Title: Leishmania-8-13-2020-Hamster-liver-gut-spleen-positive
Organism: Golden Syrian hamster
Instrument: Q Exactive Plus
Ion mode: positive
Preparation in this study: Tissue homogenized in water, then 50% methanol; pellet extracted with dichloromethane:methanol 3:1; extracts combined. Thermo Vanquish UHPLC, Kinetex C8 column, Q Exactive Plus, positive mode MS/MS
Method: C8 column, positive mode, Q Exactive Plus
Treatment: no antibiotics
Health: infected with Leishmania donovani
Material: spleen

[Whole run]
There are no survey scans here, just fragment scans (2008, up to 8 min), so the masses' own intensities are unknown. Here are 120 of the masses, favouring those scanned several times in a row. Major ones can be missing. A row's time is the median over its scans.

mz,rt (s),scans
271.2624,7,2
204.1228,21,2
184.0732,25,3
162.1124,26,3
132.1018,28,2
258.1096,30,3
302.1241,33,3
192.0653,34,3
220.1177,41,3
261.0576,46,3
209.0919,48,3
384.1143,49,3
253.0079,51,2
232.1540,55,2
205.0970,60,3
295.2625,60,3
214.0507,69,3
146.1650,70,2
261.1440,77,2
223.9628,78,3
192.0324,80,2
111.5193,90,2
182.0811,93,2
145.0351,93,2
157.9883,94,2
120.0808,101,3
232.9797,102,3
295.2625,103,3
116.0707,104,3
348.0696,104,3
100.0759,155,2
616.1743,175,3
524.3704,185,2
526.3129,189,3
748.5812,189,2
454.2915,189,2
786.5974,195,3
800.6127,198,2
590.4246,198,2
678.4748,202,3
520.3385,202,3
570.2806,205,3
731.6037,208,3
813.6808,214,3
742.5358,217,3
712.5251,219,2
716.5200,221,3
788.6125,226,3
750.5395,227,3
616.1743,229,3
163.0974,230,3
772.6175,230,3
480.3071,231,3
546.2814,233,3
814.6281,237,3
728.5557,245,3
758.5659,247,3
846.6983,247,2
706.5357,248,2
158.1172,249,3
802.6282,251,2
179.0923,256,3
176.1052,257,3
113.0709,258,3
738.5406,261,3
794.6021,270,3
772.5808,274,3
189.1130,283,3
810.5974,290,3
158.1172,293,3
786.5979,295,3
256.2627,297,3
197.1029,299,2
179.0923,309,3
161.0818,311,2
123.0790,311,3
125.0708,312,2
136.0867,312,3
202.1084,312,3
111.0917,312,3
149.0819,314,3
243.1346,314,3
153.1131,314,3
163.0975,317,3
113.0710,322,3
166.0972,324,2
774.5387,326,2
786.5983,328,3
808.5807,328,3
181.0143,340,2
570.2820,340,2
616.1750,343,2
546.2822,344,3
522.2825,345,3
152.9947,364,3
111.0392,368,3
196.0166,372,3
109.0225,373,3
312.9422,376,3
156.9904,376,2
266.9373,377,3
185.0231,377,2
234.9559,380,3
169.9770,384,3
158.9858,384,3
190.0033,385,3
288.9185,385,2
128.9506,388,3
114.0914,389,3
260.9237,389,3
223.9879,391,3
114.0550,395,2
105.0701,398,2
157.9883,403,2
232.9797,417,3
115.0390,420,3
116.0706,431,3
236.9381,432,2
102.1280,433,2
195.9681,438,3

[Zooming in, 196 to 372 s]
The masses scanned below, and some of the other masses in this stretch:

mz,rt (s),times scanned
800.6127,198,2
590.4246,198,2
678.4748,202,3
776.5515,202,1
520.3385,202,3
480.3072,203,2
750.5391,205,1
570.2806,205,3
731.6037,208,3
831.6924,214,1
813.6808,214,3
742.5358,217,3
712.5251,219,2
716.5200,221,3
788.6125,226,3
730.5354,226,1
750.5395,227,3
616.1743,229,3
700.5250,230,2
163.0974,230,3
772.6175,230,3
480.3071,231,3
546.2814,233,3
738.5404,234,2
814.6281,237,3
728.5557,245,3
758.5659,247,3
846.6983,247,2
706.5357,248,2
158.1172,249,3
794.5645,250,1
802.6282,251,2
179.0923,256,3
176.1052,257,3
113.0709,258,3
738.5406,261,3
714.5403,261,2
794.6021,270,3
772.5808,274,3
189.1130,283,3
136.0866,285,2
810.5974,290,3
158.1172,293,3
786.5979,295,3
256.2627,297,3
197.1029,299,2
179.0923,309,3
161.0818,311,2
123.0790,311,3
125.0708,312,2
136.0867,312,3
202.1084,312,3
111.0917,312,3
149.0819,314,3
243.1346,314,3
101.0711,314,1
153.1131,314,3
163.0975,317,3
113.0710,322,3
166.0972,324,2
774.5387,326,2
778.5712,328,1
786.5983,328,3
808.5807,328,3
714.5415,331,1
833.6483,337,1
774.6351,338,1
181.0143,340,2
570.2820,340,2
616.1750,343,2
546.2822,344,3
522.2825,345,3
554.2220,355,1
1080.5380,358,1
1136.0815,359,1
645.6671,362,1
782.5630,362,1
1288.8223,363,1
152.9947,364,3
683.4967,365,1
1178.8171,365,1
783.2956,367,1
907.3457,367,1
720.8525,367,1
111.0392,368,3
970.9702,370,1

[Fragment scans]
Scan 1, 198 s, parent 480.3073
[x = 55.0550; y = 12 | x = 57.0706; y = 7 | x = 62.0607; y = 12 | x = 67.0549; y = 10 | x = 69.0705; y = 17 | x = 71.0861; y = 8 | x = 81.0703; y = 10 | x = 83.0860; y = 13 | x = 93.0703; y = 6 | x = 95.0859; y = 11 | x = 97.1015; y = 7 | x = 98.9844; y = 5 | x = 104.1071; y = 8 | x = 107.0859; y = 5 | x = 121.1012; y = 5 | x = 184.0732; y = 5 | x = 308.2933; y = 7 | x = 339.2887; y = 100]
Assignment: Composition C23H47NO7P+; not identified further. Likely class: Glycerophospholipids.
Annotated peaks: 339.2887: C21H39O3+ (loss of C2H8NO4P); 184.0732: C5H15NO4P+; 121.1012: C9H13+; 107.0859: C8H11+; 104.1071: C5H14NO+; 98.9844: H4O4P+; 97.1015: C7H13+; 95.0859: C7H11+; 93.0703: C7H9+; 83.0860: C6H11+; 81.0703: C6H9+; 71.0861: C5H11+; 69.0705: C5H9+; 67.0549: C5H7+; 62.0607: C2H8NO+; 57.0706: C4H9+; 55.0550: C4H7+

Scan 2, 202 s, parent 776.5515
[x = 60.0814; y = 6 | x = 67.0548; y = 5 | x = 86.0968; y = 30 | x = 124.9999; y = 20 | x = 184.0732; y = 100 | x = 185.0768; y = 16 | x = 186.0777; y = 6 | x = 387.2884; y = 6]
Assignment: Best ion formula, uncertain: C45H79NO7P+.
Annotated peaks: 387.2884: C25H39O3+; 184.0732: C5H15NO4P+; 124.9999: C2H6O4P+; 86.0968: C5H12N+; 67.0548: C5H7+; 60.0814: C3H10N+

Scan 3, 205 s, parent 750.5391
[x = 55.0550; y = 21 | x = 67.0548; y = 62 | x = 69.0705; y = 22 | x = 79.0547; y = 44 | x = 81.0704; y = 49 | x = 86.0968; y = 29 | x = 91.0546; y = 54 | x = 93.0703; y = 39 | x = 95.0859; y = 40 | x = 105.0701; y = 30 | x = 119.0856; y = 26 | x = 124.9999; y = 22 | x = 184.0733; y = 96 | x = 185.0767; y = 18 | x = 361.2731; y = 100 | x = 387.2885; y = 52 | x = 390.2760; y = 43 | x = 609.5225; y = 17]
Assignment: Composition C41H78NNaO7P+; not identified further. Likely class: Glycerophospholipids. This ion alone may not settle the call.
Annotated peaks: 609.5225: C39H70NaO3+ (loss of C2H8NO4P); 119.0856: C9H11+; 105.0701: C8H9+; 95.0859: C7H11+; 93.0703: C7H9+; 91.0546: C7H7+; 86.0968: C5H12N+; 81.0704: C6H9+; 79.0547: C6H7+; 69.0705: C5H9+; 67.0548: C5H7+; 55.0550: C4H7+

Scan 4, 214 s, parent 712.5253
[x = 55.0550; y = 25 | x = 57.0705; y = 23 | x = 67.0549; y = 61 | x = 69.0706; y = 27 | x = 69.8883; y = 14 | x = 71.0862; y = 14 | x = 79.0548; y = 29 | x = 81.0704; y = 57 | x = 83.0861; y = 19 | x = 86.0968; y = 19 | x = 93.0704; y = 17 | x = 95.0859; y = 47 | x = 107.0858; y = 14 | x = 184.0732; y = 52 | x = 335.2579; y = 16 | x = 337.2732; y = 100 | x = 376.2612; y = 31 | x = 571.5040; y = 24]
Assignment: Best ion formula, uncertain: C40H75NO7P+. This ion alone may not settle the call.
Annotated peaks: 376.2612: C19H39NO4P+; 337.2732: C21H37O3+; 335.2579: C21H35O3+; 184.0732: C5H15NO4P+; 107.0858: C8H11+; 95.0859: C7H11+; 93.0704: C7H9+; 86.0968: C5H12N+; 83.0861: C6H11+; 81.0704: C6H9+; 79.0548: C6H7+; 71.0862: C5H11+; 69.0706: C5H9+; 67.0549: C5H7+; 57.0705: C4H9+; 55.0550: C4H7+

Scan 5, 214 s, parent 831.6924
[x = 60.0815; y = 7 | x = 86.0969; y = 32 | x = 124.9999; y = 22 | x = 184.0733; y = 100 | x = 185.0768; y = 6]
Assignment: Composition C47H96N2O7P+; not identified further. This ion alone may not settle the call.
Annotated peaks: 184.0733: C5H15NO4P+; 124.9999: C2H6O4P+; 86.0969: C5H12N+; 60.0815: C3H10N+

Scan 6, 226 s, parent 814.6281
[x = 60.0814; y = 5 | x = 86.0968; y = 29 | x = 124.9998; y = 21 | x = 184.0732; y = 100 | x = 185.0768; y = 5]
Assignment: Lipid: PC 38:2 (C46H88NO8P, [M+H]+).
Annotated peaks: 184.0732: C5H15NO4P+; 124.9998: C2H6O4P+; 86.0968: C5H12N+; 60.0814: C3H10N+

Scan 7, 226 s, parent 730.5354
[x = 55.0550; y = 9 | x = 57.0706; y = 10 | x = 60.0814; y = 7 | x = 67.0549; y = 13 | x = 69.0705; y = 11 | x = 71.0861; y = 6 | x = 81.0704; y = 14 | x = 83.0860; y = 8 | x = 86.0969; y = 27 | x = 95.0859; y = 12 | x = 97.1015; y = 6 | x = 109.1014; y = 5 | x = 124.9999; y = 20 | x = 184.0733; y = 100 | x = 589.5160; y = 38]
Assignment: Composition C40H77NO8P+; not identified further. Likely class: Glycerophospholipids.
Annotated peaks: 184.0733: C5H15NO4P+; 124.9999: C2H6O4P+; 109.1014: C8H13+; 97.1015: C7H13+; 95.0859: C7H11+; 86.0969: C5H12N+; 83.0860: C6H11+; 81.0704: C6H9+; 71.0861: C5H11+; 69.0705: C5H9+; 67.0549: C5H7+; 60.0814: C3H10N+; 57.0706: C4H9+; 55.0550: C4H7+

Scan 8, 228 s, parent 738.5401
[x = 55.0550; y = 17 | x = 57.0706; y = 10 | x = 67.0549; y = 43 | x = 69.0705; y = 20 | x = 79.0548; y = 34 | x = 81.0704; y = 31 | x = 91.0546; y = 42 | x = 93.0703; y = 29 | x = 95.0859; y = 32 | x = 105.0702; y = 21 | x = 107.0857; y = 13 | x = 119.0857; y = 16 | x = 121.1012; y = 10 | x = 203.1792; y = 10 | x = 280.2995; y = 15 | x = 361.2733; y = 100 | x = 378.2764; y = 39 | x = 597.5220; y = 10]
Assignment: Composition C42H77NO7P+; not identified further. Likely class: Glycerophospholipids.
Annotated peaks: 378.2764: C19H41NO4P+; 361.2733: C23H37O3+; 280.2995: C19H38N+; 203.1792: C15H23+; 121.1012: C9H13+; 119.0857: C9H11+; 107.0857: C8H11+; 105.0702: C8H9+; 95.0859: C7H11+; 93.0703: C7H9+; 91.0546: C7H7+; 81.0704: C6H9+; 79.0548: C6H7+; 69.0705: C5H9+; 67.0549: C5H7+; 57.0706: C4H9+; 55.0550: C4H7+

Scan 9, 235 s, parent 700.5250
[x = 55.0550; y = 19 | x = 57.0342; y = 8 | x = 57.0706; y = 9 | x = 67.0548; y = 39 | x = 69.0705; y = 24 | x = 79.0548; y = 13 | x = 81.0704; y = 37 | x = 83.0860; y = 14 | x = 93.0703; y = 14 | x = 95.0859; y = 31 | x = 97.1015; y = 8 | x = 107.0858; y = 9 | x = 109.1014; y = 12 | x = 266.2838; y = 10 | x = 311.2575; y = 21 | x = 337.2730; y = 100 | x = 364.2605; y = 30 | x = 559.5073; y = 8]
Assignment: Ion C39H75NO7P+, likely [M+H]+ of C39H74NO7P; structure open. Likely class: Glycerophospholipids.
Annotated peaks: 559.5073: C37H67O3+ (loss of C2H8NO4P); 364.2605: C18H39NO4P+; 337.2730: C21H37O3+; 311.2575: C19H35O3+; 266.2838: C18H36N+; 109.1014: C8H13+; 107.0858: C8H11+; 97.1015: C7H13+; 95.0859: C7H11+; 93.0703: C7H9+; 83.0860: C6H11+; 81.0704: C6H9+; 79.0548: C6H7+; 69.0705: C5H9+; 67.0548: C5H7+; 57.0706: C4H9+; 57.0342: C3H5O+; 55.0550: C4H7+

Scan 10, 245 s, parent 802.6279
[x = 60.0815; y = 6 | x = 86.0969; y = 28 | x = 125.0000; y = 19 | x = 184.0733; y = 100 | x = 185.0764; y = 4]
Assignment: Fragments are those of a phosphatidylcholine. Mass fits PC 37:1, C45H88NO8P, as [M+H]+.
Annotated peaks: 184.0733: C5H15NO4P+; 125.0000: C2H6O4P+; 86.0969: C5H12N+; 60.0815: C3H10N+

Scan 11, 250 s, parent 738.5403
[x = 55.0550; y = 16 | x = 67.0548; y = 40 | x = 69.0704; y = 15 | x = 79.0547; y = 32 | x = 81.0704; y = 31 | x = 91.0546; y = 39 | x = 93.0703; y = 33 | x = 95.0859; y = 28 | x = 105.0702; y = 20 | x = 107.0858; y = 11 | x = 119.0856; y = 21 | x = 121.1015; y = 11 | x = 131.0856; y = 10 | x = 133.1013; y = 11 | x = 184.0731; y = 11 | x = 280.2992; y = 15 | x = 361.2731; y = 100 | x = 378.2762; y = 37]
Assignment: Composition C42H77NO7P+; not identified further. Likely class: Glycerophospholipids.
Annotated peaks: 378.2762: C19H41NO4P+; 361.2731: C23H37O3+; 280.2992: C19H38N+; 184.0731: C5H15NO4P+; 133.1013: C10H13+; 131.0856: C10H11+; 121.1015: C9H13+; 119.0856: C9H11+; 107.0858: C8H11+; 105.0702: C8H9+; 95.0859: C7H11+; 93.0703: C7H9+; 91.0546: C7H7+; 81.0704: C6H9+; 79.0547: C6H7+; 69.0704: C5H9+; 67.0548: C5H7+; 55.0550: C4H7+

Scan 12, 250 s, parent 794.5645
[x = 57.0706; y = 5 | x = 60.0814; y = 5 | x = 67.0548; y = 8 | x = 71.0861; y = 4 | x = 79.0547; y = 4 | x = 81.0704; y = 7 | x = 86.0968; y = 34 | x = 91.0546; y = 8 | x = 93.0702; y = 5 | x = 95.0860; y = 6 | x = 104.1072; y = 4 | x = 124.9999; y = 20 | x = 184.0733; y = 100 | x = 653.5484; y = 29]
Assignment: Composition C45H81NO8P+; not identified further. Likely class: Glycerophospholipids.
Annotated peaks: 184.0733: C5H15NO4P+; 124.9999: C2H6O4P+; 104.1072: C5H14NO+; 95.0860: C7H11+; 93.0702: C7H9+; 91.0546: C7H7+; 86.0968: C5H12N+; 81.0704: C6H9+; 79.0547: C6H7+; 71.0861: C5H11+; 67.0548: C5H7+; 60.0814: C3H10N+; 57.0706: C4H9+

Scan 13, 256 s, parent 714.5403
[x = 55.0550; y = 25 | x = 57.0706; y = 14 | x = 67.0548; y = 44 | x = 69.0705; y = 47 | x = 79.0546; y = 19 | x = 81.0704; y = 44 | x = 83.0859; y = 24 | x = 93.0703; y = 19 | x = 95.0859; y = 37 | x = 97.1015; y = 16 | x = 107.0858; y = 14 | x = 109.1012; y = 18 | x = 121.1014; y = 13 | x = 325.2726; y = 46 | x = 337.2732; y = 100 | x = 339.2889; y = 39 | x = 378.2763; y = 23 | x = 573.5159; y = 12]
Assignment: Composition C40H77NO7P+; not identified further. Likely class: Glycerophospholipids.
Annotated peaks: 378.2763: C19H41NO4P+; 339.2889: C21H39O3+; 337.2732: C21H37O3+; 121.1014: C9H13+; 109.1012: C8H13+; 107.0858: C8H11+; 97.1015: C7H13+; 95.0859: C7H11+; 93.0703: C7H9+; 83.0859: C6H11+; 81.0704: C6H9+; 79.0546: C6H7+; 69.0705: C5H9+; 67.0548: C5H7+; 57.0706: C4H9+; 55.0550: C4H7+

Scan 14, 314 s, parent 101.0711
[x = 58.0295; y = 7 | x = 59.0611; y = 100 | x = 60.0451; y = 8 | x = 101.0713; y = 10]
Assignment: Composition C4H9N2O+; not identified further.
Annotated peaks: 101.0713: C4H9N2O+ (precursor); 60.0451: C2H6NO+ (loss of C2H3N); 59.0611: C2H7N2+ (loss of C2H2O); 58.0295: C2H4NO+ (loss of C2H5N)

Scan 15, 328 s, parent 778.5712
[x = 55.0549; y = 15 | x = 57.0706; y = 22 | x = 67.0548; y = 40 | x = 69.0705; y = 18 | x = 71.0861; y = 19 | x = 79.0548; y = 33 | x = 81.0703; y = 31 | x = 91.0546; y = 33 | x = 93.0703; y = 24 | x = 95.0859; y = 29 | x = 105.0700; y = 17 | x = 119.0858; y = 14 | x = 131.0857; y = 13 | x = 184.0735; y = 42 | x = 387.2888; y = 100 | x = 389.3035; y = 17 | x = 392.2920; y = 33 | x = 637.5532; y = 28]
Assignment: Composition C45H81NO7P+; not identified further. Likely class: Glycerophospholipids.
Annotated peaks: 392.2920: C20H43NO4P+; 387.2888: C25H39O3+; 184.0735: C5H15NO4P+; 131.0857: C10H11+; 119.0858: C9H11+; 105.0700: C8H9+; 95.0859: C7H11+; 93.0703: C7H9+; 91.0546: C7H7+; 81.0703: C6H9+; 79.0548: C6H7+; 71.0861: C5H11+; 69.0705: C5H9+; 67.0548: C5H7+; 57.0706: C4H9+; 55.0549: C4H7+

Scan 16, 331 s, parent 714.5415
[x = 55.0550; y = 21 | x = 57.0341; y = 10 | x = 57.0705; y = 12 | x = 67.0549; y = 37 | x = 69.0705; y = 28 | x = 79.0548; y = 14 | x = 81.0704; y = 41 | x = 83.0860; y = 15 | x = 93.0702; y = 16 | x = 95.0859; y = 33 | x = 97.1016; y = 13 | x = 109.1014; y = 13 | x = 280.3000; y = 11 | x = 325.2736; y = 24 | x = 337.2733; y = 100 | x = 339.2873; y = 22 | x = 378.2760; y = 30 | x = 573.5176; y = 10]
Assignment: Composition C40H77NO7P+; not identified further. Likely class: Glycerophospholipids.
Annotated peaks: 378.2760: C19H41NO4P+; 337.2733: C21H37O3+; 325.2736: C20H37O3+; 280.3000: C19H38N+; 109.1014: C8H13+; 97.1016: C7H13+; 95.0859: C7H11+; 93.0702: C7H9+; 83.0860: C6H11+; 81.0704: C6H9+; 79.0548: C6H7+; 69.0705: C5H9+; 67.0549: C5H7+; 57.0705: C4H9+; 57.0341: C3H5O+; 55.0550: C4H7+

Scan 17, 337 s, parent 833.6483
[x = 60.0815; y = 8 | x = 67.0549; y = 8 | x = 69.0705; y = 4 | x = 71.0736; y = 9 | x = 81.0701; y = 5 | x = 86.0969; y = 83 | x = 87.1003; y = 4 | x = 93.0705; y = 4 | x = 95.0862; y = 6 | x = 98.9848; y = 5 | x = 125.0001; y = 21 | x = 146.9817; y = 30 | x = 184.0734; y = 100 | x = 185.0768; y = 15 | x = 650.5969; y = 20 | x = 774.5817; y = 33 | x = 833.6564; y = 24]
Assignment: Composition C47H91N2NaO6P+; not identified further.
Annotated peaks: 833.6564: C47H91N2NaO6P+ (precursor); 774.5817: C44H82NNaO6P+ (loss of C3H9N); 146.9817: C2H5NaO4P+; 95.0862: C7H11+; 93.0705: C7H9+; 86.0969: C5H12N+; 81.0701: C6H9+; 69.0705: C5H9+; 67.0549: C5H7+; 60.0815: C3H10N+

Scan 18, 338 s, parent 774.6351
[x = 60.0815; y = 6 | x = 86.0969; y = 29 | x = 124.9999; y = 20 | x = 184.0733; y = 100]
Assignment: Lipid: PC O-36:1 (C44H88NO7P, [M+H]+).
Annotated peaks: 184.0733: C5H15NO4P+; 124.9999: C2H6O4P+; 86.0969: C5H12N+; 60.0815: C3H10N+

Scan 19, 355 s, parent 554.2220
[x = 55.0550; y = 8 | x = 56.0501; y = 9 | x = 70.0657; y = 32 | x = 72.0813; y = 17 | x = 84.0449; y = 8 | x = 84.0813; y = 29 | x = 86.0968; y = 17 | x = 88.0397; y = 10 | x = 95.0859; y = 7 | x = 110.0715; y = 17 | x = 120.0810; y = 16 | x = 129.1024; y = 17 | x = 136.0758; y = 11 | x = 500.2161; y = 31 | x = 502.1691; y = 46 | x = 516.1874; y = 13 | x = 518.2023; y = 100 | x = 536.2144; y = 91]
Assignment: The ion is best explained as C26H36NO12+.
Annotated peaks: 536.2144: C26H34NO11+ (loss of H2O); 518.2023: C26H32NO10+ (loss of 2 H2O); 502.1691: C25H28NO10+; 500.2161: C23H34NO11+ (loss of C3H2O); 136.0758: C8H10NO+; 120.0810: C8H10N+; 95.0859: C7H11+; 88.0397: C3H6NO2+; 86.0968: C5H12N+; 84.0813: C5H10N+; 84.0449: C4H6NO+; 72.0813: C4H10N+; 70.0657: C4H8N+; 56.0501: C3H6N+; 55.0550: C4H7+

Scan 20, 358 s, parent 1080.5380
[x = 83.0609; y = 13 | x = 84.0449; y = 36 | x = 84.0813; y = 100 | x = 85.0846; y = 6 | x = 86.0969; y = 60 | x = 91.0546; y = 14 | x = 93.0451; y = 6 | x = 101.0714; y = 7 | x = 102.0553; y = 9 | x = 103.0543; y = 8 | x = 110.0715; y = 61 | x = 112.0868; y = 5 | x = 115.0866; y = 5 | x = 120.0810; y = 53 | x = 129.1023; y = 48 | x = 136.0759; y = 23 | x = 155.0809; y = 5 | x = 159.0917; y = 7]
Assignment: Low-mass fragments fit 159.0917 C10H11N2+, 120.0810 C8H10N+, 115.0866 C5H11N2O+, 112.0868 C5H10N3+, 103.0543 C8H7+, 102.0553 C4H8NO2+, 101.0714 C4H9N2O+, 93.0451 C5H5N2+, 91.0546 C7H7+, 86.0969 C5H12N+, 84.0813 C5H10N+, 84.0449 C4H6NO+, 83.0609 C4H7N2+. Possible markers: 120.0810 (phenylalanine immonium), 86.0969 (leucine or isoleucine immonium), 84.0813 (lysine or pipecolate immonium).

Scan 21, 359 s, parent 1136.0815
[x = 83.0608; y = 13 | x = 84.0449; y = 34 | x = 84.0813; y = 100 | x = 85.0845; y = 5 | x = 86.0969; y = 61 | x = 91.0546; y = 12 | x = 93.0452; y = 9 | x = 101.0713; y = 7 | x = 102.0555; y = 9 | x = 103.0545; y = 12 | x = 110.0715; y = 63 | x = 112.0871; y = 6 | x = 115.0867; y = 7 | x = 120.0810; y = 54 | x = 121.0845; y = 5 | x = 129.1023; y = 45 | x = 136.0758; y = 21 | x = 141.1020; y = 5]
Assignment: Low-mass fragments fit 120.0810 C8H10N+, 115.0867 C5H11N2O+, 112.0871 C5H10N3+, 103.0545 C8H7+, 102.0555 C4H8NO2+, 101.0713 C4H9N2O+, 93.0452 C5H5N2+, 91.0546 C7H7+, 86.0969 C5H12N+, 84.0813 C5H10N+, 84.0449 C4H6NO+, 83.0608 C4H7N2+. Possible markers: 120.0810 (phenylalanine immonium), 86.0969 (leucine or isoleucine immonium), 84.0813 (lysine or pipecolate immonium).

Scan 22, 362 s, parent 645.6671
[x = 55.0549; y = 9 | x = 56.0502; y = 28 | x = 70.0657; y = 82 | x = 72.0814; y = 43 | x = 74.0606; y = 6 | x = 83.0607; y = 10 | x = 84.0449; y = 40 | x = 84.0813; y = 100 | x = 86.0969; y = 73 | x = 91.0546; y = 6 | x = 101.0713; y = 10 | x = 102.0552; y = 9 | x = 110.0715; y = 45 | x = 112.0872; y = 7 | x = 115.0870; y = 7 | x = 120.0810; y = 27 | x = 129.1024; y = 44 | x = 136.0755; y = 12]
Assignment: Low-mass fragments fit 120.0810 C8H10N+, 115.0870 C5H11N2O+, 102.0552 C4H8NO2+, 101.0713 C4H9N2O+, 91.0546 C7H7+, 86.0969 C5H12N+, 84.0813 C5H10N+, 84.0449 C4H6NO+, 83.0607 C4H7N2+, 74.0606 C3H8NO+, 72.0814 C4H10N+, 70.0657 C4H8N+, 56.0502 C3H6N+, 55.0549 C4H7+. Possible markers: 120.0810 (phenylalanine immonium), 86.0969 (leucine or isoleucine immonium), 84.0813 (lysine or pipecolate immonium). Ranked ion formulas (unconfirmed): C43H85N2O+, score 0.16.

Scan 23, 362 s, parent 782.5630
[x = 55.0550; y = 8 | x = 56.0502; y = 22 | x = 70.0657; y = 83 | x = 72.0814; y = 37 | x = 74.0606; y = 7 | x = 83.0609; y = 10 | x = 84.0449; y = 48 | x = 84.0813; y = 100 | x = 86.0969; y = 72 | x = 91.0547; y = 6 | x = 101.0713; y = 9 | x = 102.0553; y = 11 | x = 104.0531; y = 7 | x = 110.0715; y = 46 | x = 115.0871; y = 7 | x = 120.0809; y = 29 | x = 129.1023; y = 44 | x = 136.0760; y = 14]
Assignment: Low-mass fragments fit 120.0809 C8H10N+, 115.0871 C5H11N2O+, 102.0553 C4H8NO2+, 101.0713 C4H9N2O+, 91.0547 C7H7+, 86.0969 C5H12N+, 84.0813 C5H10N+, 84.0449 C4H6NO+, 83.0609 C4H7N2+, 74.0606 C3H8NO+, 72.0814 C4H10N+, 70.0657 C4H8N+, 56.0502 C3H6N+, 55.0550 C4H7+. Possible markers: 120.0809 (phenylalanine immonium), 86.0969 (leucine or isoleucine immonium), 84.0813 (lysine or pipecolate immonium).

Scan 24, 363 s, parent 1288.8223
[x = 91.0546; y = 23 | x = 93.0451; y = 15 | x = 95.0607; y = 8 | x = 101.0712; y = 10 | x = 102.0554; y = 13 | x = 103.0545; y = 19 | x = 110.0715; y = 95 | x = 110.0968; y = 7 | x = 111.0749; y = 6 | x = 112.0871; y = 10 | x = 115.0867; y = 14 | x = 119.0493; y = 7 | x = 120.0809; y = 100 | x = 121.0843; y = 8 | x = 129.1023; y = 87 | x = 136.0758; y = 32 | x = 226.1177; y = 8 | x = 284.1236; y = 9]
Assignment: Low-mass fragments fit 120.0809 C8H10N+, 115.0867 C5H11N2O+, 112.0871 C5H10N3+, 110.0968 C7H12N+, 103.0545 C8H7+, 102.0554 C4H8NO2+, 101.0712 C4H9N2O+, 95.0607 C5H7N2+, 93.0451 C5H5N2+, 91.0546 C7H7+. Possible markers: 120.0809 (phenylalanine immonium), 91.0546 (benzyl or tropylium).

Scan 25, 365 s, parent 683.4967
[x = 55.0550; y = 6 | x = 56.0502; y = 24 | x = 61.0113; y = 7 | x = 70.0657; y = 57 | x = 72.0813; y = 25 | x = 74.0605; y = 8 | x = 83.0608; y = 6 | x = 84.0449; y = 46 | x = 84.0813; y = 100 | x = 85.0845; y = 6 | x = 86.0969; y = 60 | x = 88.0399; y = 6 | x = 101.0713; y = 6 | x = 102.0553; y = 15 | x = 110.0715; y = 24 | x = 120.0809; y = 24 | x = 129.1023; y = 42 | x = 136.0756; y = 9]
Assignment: Low-mass fragments fit 120.0809 C8H10N+, 110.0715 C5H8N3+, 102.0553 C4H8NO2+, 101.0713 C4H9N2O+, 88.0399 C3H6NO2+, 86.0969 C5H12N+, 84.0813 C5H10N+, 84.0449 C4H6NO+, 83.0608 C4H7N2+, 74.0605 C3H8NO+, 72.0813 C4H10N+, 70.0657 C4H8N+, 56.0502 C3H6N+, 55.0550 C4H7+. Possible markers: 120.0809 (phenylalanine immonium), 110.0715 (histidine immonium), 86.0969 (leucine or isoleucine immonium). Ranked ion formulas (unconfirmed): C41H67N2O6+, score 0.37.

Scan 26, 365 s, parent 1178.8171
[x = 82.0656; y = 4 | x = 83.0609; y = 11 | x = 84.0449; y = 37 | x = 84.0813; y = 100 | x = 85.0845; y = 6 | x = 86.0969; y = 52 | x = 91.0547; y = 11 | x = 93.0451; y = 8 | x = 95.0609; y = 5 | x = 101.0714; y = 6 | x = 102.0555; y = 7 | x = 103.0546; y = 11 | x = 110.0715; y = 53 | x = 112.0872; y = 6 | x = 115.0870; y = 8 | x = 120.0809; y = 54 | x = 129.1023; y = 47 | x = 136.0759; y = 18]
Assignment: Low-mass fragments fit 120.0809 C8H10N+, 115.0870 C5H11N2O+, 103.0546 C8H7+, 102.0555 C4H8NO2+, 101.0714 C4H9N2O+, 93.0451 C5H5N2+, 91.0547 C7H7+, 86.0969 C5H12N+, 84.0813 C5H10N+, 84.0449 C4H6NO+, 83.0609 C4H7N2+. Possible markers: 120.0809 (phenylalanine immonium), 86.0969 (leucine or isoleucine immonium), 84.0813 (lysine or pipecolate immonium).

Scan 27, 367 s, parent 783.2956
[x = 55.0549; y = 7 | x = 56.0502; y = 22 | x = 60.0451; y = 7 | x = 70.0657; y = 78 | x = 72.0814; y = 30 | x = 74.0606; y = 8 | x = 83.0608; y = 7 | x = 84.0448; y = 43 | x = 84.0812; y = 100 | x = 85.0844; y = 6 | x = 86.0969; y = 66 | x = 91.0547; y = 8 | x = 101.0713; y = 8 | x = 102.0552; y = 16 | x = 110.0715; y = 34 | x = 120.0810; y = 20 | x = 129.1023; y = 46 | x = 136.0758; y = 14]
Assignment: Low-mass fragments fit 120.0810 C8H10N+, 110.0715 C5H8N3+, 102.0552 C4H8NO2+, 101.0713 C4H9N2O+, 91.0547 C7H7+, 86.0969 C5H12N+, 84.0812 C5H10N+, 84.0448 C4H6NO+, 83.0608 C4H7N2+, 74.0606 C3H8NO+, 72.0814 C4H10N+, 70.0657 C4H8N+, 60.0451 C2H6NO+, 56.0502 C3H6N+, 55.0549 C4H7+. Possible markers: 120.0810 (phenylalanine immonium), 110.0715 (histidine immonium), 86.0969 (leucine or isoleucine immonium).

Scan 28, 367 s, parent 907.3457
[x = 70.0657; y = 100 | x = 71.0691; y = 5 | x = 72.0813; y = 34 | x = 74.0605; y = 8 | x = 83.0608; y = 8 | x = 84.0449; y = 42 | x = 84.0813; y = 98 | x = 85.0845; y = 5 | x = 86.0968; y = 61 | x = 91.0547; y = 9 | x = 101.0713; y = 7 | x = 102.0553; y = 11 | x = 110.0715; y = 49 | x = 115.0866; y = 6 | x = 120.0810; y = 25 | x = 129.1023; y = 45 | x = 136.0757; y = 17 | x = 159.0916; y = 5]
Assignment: Low-mass fragments fit 120.0810 C8H10N+, 115.0866 C5H11N2O+, 102.0553 C4H8NO2+, 101.0713 C4H9N2O+, 91.0547 C7H7+, 86.0968 C5H12N+, 84.0813 C5H10N+, 84.0449 C4H6NO+, 83.0608 C4H7N2+, 74.0605 C3H8NO+, 72.0813 C4H10N+, 70.0657 C4H8N+. Possible markers: 120.0810 (phenylalanine immonium), 86.0968 (leucine or isoleucine immonium), 84.0813 (lysine or pipecolate immonium).

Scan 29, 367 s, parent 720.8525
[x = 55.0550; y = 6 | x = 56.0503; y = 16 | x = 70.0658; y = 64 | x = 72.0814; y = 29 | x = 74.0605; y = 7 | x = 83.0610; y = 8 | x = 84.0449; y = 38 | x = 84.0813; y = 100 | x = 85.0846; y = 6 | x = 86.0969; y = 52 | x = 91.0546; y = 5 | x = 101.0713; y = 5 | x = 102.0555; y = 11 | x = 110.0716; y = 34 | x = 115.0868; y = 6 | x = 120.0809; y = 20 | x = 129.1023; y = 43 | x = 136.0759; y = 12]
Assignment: Low-mass fragments fit 120.0809 C8H10N+, 115.0868 C5H11N2O+, 102.0555 C4H8NO2+, 101.0713 C4H9N2O+, 91.0546 C7H7+, 86.0969 C5H12N+, 84.0813 C5H10N+, 84.0449 C4H6NO+, 83.0610 C4H7N2+, 74.0605 C3H8NO+, 72.0814 C4H10N+, 70.0658 C4H8N+, 56.0503 C3H6N+, 55.0550 C4H7+. Possible markers: 120.0809 (phenylalanine immonium), 86.0969 (leucine or isoleucine immonium), 84.0813 (lysine or pipecolate immonium).

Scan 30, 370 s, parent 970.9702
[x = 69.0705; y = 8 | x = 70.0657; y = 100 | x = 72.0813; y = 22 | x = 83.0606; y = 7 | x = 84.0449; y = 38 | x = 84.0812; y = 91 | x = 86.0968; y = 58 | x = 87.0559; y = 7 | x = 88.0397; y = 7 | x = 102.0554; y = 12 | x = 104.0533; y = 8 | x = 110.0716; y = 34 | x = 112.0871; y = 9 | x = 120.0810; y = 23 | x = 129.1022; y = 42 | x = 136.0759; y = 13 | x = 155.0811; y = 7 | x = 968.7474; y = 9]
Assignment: Low-mass fragments fit 120.0810 C8H10N+, 112.0871 C5H10N3+, 102.0554 C4H8NO2+, 88.0397 C3H6NO2+, 87.0559 C3H7N2O+, 86.0968 C5H12N+, 84.0812 C5H10N+, 84.0449 C4H6NO+, 83.0606 C4H7N2+, 72.0813 C4H10N+, 70.0657 C4H8N+, 69.0705 C5H9+. Possible markers: 120.0810 (phenylalanine immonium), 86.0968 (leucine or isoleucine immonium), 84.0812 (lysine or pipecolate immonium).

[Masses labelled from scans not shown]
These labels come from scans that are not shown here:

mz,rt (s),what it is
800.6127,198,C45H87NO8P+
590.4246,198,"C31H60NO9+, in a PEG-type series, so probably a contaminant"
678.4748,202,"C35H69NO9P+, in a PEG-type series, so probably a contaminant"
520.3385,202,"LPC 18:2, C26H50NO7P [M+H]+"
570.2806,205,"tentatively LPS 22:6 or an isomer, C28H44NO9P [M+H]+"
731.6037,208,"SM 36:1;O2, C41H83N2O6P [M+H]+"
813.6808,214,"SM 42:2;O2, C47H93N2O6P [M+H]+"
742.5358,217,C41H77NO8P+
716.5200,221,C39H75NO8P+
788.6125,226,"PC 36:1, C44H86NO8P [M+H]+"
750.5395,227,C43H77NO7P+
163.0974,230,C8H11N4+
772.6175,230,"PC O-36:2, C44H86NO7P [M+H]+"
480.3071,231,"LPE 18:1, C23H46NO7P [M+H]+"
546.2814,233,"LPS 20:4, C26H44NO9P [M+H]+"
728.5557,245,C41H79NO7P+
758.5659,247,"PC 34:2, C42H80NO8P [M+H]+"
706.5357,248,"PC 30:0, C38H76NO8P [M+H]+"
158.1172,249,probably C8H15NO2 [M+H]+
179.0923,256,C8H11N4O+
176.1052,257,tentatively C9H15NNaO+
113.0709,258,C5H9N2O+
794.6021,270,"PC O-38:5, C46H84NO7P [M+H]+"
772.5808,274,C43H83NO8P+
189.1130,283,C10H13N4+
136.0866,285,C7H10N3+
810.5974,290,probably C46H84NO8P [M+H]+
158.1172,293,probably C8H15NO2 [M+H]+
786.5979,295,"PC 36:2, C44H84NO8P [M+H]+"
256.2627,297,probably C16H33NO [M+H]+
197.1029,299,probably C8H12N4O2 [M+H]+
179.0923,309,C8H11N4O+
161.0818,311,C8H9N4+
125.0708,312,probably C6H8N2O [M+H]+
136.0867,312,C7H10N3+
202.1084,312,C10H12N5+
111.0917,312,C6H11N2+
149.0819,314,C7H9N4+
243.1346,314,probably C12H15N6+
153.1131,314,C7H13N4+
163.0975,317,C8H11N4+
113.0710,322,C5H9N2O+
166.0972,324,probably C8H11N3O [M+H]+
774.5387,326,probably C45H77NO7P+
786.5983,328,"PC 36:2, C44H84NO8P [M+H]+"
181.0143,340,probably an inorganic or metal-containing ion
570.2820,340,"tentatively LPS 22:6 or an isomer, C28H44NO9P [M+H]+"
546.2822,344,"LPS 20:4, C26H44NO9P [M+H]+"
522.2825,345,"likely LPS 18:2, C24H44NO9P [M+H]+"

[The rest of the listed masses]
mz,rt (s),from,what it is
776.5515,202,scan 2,tentatively C45H79NO7P+
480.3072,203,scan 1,C23H47NO7P+
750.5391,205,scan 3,probably C41H78NNaO7P+
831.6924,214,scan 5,probably C47H96N2O7P+
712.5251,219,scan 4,tentatively C40H75NO7P+
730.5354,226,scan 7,C40H77NO8P+
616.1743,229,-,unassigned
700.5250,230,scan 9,probably C39H74NO7P [M+H]+
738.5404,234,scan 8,C42H77NO7P+
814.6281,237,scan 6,"PC 38:2, C46H88NO8P [M+H]+"
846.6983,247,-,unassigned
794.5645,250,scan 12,C45H81NO8P+
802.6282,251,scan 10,"PC 37:1, C45H88NO8P [M+H]+"
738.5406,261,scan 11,C42H77NO7P+
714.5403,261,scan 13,C40H77NO7P+
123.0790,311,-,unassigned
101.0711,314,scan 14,C4H9N2O+
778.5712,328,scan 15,C45H81NO7P+
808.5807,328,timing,probably [M+Na]+ of the molecule that gives 786.5983 (PC 36:2)
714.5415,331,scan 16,C40H77NO7P+
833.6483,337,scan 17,C47H91N2NaO6P+
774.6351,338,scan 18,"PC O-36:1, C44H88NO7P [M+H]+"
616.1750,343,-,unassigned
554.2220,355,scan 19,C26H36NO12+
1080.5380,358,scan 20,unassigned
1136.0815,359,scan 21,unassigned
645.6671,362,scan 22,unassigned
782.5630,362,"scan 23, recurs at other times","unassigned (perhaps background, or a peak's tail)"
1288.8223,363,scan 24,unassigned
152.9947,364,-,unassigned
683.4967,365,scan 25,unassigned
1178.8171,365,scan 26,unassigned
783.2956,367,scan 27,unassigned
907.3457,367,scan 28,unassigned
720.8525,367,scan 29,unassigned
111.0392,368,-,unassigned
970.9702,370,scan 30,unassigned

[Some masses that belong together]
- At 328 s, 2 masses probably come from one molecule, PC 36:2 (C44H84NO8P): 786.5983 [M+H]+ and 808.5807 [M+Na]+.